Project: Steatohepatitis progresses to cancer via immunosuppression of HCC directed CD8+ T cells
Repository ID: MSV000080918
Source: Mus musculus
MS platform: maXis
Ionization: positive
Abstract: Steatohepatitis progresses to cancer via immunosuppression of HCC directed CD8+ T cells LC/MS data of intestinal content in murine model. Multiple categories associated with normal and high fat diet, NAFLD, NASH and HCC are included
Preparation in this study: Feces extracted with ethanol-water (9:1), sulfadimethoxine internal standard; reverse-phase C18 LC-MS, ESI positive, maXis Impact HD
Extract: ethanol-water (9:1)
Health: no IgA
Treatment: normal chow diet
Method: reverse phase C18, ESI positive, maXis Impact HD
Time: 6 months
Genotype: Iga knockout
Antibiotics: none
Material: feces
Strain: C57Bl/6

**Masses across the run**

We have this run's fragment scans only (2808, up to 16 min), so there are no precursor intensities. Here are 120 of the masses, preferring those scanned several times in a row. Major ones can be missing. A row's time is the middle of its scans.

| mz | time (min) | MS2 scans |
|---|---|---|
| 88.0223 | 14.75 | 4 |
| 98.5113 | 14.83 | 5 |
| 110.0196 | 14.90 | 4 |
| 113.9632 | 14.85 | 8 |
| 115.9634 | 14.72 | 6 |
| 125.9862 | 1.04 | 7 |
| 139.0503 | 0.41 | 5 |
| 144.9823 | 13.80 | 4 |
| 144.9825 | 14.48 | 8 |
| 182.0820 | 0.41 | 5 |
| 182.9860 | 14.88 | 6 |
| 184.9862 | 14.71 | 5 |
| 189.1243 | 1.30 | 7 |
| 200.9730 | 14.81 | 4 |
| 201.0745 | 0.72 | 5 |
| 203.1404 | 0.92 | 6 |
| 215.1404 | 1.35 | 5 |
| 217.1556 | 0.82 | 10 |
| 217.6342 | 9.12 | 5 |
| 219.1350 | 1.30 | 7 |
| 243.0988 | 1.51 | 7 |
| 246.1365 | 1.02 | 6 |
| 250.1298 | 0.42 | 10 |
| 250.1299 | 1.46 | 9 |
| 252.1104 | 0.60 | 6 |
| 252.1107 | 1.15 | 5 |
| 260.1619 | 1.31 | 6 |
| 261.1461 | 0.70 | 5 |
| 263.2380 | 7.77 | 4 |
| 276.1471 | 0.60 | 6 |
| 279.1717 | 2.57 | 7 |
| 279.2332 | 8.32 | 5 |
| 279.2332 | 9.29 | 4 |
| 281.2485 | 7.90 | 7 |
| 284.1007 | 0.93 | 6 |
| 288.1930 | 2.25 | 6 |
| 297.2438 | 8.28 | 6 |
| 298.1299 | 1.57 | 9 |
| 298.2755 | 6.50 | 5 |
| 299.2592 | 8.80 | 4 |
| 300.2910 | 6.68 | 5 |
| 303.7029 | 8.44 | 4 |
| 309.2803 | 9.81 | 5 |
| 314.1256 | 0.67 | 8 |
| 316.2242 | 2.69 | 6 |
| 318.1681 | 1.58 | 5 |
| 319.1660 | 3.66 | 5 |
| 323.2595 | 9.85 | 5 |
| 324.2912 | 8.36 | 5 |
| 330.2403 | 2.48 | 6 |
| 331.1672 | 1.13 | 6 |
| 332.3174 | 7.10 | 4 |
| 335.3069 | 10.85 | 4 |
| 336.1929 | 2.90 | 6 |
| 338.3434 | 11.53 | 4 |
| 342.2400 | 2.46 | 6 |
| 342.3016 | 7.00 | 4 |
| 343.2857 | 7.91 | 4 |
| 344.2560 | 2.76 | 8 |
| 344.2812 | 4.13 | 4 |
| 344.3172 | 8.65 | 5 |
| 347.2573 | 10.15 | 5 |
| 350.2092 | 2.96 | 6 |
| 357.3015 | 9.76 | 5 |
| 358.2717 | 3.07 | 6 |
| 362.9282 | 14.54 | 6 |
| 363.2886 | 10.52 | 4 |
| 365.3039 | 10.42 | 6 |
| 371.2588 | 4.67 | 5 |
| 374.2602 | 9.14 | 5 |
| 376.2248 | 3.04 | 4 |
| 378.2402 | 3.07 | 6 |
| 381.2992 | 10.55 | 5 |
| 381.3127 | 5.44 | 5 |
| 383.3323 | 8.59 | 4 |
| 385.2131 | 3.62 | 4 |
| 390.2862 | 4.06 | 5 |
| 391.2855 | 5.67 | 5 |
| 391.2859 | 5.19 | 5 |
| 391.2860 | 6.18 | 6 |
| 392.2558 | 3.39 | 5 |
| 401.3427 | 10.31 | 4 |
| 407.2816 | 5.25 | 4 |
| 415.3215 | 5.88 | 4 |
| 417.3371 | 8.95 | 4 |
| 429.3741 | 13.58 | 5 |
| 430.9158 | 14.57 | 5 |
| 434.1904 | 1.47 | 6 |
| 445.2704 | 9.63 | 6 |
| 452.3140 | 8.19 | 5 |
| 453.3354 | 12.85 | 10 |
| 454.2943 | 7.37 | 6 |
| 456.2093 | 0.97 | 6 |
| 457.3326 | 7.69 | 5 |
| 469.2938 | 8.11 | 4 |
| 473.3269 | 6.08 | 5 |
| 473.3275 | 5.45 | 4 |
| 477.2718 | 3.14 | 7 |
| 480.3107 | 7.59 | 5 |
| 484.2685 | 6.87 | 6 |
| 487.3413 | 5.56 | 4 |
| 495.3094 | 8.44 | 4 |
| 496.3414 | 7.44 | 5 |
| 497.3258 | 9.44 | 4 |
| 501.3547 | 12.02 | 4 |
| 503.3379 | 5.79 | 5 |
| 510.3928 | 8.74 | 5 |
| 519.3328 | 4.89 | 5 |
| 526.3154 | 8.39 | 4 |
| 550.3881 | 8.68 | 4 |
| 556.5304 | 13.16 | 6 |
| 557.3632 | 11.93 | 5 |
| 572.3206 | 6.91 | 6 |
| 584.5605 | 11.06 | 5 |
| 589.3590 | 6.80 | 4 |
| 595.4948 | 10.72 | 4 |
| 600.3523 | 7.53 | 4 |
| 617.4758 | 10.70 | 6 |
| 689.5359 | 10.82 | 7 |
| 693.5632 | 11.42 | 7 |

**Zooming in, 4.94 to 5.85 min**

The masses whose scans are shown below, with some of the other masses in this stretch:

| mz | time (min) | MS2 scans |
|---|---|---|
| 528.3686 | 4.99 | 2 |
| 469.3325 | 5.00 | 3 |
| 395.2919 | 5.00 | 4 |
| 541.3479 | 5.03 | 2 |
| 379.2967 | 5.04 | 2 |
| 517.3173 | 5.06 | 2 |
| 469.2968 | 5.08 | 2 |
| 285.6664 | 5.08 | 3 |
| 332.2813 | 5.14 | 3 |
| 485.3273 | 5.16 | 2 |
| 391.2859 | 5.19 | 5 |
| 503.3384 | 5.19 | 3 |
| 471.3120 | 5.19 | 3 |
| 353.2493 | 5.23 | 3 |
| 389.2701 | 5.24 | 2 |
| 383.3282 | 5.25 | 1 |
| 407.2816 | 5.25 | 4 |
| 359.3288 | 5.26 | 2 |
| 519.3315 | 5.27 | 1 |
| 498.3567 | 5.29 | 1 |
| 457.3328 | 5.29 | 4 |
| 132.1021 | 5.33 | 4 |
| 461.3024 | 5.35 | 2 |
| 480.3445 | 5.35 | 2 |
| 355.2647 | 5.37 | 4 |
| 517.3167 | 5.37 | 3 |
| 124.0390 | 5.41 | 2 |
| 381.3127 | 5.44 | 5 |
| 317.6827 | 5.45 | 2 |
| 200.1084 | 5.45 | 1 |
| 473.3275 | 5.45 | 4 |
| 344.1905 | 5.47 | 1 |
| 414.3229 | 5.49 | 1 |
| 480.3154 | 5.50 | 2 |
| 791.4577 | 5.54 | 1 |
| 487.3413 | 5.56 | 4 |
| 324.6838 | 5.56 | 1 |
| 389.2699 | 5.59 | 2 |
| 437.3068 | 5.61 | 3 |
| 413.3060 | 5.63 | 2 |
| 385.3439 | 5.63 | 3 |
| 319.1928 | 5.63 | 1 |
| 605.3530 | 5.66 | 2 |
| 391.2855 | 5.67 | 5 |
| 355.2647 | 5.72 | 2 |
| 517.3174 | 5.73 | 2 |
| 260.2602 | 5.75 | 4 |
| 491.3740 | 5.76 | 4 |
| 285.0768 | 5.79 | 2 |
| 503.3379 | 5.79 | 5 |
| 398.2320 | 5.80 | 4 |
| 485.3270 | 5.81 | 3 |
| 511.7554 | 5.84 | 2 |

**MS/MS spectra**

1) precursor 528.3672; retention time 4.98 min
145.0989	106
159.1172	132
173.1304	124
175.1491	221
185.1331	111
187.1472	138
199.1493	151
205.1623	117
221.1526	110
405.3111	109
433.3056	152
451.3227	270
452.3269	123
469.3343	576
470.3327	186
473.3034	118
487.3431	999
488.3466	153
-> Low-mass fragments fit 159.1172 C12H15+.

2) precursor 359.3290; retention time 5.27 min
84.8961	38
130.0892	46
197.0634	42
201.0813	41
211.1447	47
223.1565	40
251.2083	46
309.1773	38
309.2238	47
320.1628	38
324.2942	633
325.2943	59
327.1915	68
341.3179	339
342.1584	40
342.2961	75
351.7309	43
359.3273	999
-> Ion formula probably C20H43N2O3+. This scan alone may not settle the call.

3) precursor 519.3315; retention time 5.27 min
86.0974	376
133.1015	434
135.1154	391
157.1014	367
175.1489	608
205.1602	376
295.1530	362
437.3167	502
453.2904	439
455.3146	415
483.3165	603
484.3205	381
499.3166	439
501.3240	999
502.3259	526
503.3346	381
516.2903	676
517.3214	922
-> Mass differences fit CH2O2 + H2O to 455.3146. Low-mass fragments fit 157.1014 C12H13+, 133.1015 C10H13+, 86.0974 C5H12N+. Often a marker: 86.0974 (leucine or isoleucine immonium); isomers are possible.

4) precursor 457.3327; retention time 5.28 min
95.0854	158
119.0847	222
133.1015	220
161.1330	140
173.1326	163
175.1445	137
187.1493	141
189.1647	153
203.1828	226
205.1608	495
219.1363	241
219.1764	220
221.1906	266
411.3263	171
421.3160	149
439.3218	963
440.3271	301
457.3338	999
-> Ion formula probably C29H45O4+.

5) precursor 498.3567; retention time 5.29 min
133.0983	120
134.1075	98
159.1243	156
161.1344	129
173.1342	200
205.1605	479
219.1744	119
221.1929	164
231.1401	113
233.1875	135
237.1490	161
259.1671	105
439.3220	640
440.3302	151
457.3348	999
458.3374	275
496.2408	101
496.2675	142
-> Ion formula probably C31H48NO4+. This ion alone may not settle the call.

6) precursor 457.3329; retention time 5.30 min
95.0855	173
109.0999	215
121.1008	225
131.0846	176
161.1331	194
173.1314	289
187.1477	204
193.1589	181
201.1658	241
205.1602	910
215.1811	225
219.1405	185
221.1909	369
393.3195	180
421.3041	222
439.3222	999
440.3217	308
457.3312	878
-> The ion is C29H45O4+. This scan alone may not settle the call.

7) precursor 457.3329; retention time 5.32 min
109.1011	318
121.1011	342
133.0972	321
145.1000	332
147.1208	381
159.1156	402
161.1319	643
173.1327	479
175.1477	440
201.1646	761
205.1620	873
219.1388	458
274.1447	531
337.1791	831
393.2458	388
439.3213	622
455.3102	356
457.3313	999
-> The ion is C29H45O4+.

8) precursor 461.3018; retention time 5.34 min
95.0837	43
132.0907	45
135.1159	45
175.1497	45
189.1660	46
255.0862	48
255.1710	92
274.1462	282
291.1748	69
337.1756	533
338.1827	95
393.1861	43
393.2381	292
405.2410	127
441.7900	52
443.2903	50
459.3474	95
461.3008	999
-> Mass differences fit C5H8 to 393.2381.

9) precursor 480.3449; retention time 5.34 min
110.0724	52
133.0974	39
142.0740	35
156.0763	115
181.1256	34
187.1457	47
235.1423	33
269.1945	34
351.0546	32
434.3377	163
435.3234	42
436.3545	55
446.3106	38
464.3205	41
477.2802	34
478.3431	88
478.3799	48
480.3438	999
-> Mass differences fit CO2 to 436.3545, CH3NO to 435.3234, CH2O2 to 434.3377. Low-mass fragments fit 156.0763 C6H10N3O2+, 133.0974 C5H13N2O2+.

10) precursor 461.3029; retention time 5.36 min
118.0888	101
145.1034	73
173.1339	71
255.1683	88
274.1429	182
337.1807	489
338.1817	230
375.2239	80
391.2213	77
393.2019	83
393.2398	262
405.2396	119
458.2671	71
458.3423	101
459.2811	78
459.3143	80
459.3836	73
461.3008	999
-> Mass differences fit C4H8 to 405.2396, C5H8 to 393.2398.

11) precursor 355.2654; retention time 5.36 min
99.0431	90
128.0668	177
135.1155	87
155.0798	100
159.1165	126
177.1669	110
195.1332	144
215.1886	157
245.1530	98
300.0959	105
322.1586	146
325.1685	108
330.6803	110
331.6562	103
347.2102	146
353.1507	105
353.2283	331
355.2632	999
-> The ion is C24H35O2+. This scan alone may not settle the call. Some main peaks are unassigned, so the spectrum may be mixed.

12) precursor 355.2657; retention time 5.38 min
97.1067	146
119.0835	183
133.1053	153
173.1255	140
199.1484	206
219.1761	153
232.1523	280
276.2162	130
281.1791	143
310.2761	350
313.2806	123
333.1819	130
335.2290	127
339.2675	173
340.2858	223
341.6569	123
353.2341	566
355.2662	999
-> Unassigned.

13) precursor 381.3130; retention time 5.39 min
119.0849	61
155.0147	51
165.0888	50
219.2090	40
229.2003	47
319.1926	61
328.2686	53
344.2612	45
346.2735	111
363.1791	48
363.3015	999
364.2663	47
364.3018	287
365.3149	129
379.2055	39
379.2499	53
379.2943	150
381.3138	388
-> Ion C22H41N2O3+, likely [M+H]+ of C22H40N2O3; structure open.
Fragment ions: 119.0849 C9H11+; 346.2735 C22H36NO2+ (H2O + NH3 lost); 363.3015 C22H39N2O2+ (H2O lost); 381.3138 C22H41N2O3+ precursor

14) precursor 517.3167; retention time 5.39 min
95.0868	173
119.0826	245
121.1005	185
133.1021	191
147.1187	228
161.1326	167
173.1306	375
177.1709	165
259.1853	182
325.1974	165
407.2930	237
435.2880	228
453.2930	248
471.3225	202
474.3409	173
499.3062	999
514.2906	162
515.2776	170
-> Ion formula probably C30H45O7+. Some main peaks are unassigned, so the spectrum may be mixed.

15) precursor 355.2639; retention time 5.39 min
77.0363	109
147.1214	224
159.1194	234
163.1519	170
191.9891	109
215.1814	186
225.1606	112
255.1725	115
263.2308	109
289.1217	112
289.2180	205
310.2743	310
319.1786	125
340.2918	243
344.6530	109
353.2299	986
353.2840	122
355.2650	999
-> The ion is C24H35O2+. This scan alone may not settle the call. Some main peaks are unassigned, so the spectrum may be mixed.

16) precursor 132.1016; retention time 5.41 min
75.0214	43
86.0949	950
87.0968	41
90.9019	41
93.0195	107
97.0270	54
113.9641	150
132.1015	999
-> Ion formula probably C6H14NO2+. This scan alone may not settle the call.

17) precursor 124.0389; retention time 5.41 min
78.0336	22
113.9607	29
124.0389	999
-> Ion C6H6NO2+, likely [M+H]+ of C6H5NO2; structure open.

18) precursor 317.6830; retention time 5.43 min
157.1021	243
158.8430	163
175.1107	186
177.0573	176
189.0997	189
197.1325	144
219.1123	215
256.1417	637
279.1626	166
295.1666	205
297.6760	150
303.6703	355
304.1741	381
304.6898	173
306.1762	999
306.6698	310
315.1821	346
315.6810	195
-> Mass differences fit HF to 297.6760.

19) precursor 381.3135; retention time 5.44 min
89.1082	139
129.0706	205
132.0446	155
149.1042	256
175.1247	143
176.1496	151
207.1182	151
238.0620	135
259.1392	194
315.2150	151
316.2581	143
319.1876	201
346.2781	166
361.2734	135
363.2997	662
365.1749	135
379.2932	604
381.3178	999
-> Low-mass fragments fit 129.0706 C10H9+, 89.1082 C4H13N2+.

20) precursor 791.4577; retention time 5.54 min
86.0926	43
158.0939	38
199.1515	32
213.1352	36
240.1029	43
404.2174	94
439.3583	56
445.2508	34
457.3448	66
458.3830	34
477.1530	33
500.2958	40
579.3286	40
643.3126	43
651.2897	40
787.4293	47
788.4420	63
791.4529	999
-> The ion is C41H68NaO13+. This ion alone may not settle the call.

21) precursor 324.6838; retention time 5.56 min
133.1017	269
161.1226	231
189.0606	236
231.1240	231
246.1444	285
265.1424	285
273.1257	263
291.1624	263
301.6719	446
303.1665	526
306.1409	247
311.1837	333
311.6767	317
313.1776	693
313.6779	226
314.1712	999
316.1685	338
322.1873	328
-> No annotation.

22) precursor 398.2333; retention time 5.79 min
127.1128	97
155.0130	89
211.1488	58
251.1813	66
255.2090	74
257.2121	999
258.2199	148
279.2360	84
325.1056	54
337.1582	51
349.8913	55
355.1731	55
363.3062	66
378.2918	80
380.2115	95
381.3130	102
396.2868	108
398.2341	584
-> LPE 12:0, C17H36NO7P, [M+H]+; lysophosphatidylethanolamine by its class-specific fragments.
Fragment ions: 127.1128 C8H15O+; 211.1488 C16H19+; 257.2121 C15H29O3+; 398.2341 C17H37NO7P+ precursor

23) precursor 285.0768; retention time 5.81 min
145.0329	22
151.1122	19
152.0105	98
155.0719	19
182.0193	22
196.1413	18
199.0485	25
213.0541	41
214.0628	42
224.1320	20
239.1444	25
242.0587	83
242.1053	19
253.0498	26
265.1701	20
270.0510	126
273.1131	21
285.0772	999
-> The ion is C16H13O5+.

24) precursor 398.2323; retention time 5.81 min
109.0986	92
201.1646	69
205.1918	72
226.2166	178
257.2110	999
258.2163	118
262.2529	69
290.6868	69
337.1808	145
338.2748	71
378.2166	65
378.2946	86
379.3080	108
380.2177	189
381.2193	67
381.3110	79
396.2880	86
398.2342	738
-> Level 3: LPE 12:0 | C17H36NO7P | [M+H]+.
Fragment ions: 201.1646 C15H21+; 226.2166 C14H28NO+; 257.2110 C15H29O3+; 398.2342 C17H37NO7P+ precursor

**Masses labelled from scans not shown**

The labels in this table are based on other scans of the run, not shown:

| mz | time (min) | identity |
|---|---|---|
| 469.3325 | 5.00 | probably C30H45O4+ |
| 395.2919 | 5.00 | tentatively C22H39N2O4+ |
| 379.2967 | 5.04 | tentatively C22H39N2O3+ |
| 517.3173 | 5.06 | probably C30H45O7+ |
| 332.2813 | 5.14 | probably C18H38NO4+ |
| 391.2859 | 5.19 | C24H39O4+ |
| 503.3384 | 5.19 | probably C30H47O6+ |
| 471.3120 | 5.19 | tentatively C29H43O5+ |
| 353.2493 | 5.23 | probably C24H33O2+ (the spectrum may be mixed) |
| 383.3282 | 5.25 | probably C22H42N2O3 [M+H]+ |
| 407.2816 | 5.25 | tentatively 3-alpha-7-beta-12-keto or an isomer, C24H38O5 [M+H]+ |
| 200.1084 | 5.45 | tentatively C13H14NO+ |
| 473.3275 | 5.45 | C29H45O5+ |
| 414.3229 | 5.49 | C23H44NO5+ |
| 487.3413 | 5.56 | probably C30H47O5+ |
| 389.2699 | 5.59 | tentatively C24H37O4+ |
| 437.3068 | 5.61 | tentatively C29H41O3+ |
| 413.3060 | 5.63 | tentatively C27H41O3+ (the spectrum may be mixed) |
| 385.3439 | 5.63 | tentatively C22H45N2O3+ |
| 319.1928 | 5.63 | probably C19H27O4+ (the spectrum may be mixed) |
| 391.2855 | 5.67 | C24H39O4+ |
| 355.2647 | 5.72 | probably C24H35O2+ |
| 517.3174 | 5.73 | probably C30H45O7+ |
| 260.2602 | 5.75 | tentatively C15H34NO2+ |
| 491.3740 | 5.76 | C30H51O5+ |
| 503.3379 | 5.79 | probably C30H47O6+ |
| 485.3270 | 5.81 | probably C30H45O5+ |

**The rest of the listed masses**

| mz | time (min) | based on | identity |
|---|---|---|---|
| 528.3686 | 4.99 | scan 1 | not assigned |
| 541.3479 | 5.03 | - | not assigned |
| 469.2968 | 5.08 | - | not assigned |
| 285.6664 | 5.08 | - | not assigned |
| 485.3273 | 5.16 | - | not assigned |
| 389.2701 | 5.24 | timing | probably [M+H-H2O]+ of the molecule that gives 407.2816 (tentatively 3-alpha-7-beta-12-keto or an isomer) |
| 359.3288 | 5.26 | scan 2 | tentatively C20H43N2O3+ |
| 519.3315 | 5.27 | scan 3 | not assigned |
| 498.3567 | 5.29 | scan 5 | tentatively C31H48NO4+ |
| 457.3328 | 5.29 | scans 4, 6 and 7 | tentatively C29H45O4+ |
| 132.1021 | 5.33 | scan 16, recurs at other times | tentatively C6H14NO2+ (perhaps background, or a peak's tail) |
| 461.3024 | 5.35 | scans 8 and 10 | not assigned |
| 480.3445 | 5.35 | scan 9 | not assigned |
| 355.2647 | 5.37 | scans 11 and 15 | probably C24H35O2+ (the spectrum may be mixed) |
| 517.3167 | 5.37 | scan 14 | tentatively C30H45O7+ (the spectrum may be mixed) |
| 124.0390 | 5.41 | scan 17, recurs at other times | probably C6H5NO2 [M+H]+ (perhaps background, or a peak's tail) |
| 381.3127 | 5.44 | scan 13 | probably C22H40N2O3 [M+H]+ |
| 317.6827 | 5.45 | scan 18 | not assigned |
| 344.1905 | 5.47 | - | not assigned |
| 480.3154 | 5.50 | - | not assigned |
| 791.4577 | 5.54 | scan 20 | probably C41H68NaO13+ |
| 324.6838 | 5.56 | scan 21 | not assigned |
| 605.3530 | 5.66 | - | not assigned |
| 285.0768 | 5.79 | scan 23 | probably C16H13O5+ |
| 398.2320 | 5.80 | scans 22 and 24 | LPE 12:0, C17H36NO7P [M+H]+ |
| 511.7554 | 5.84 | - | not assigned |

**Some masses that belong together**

- At 5.25 min, 2 masses probably come from one molecule, tentatively 3-alpha-7-beta-12-keto or an isomer (C24H38O5): 407.2816 [M+H]+ and 389.2701 [M+H-H2O]+.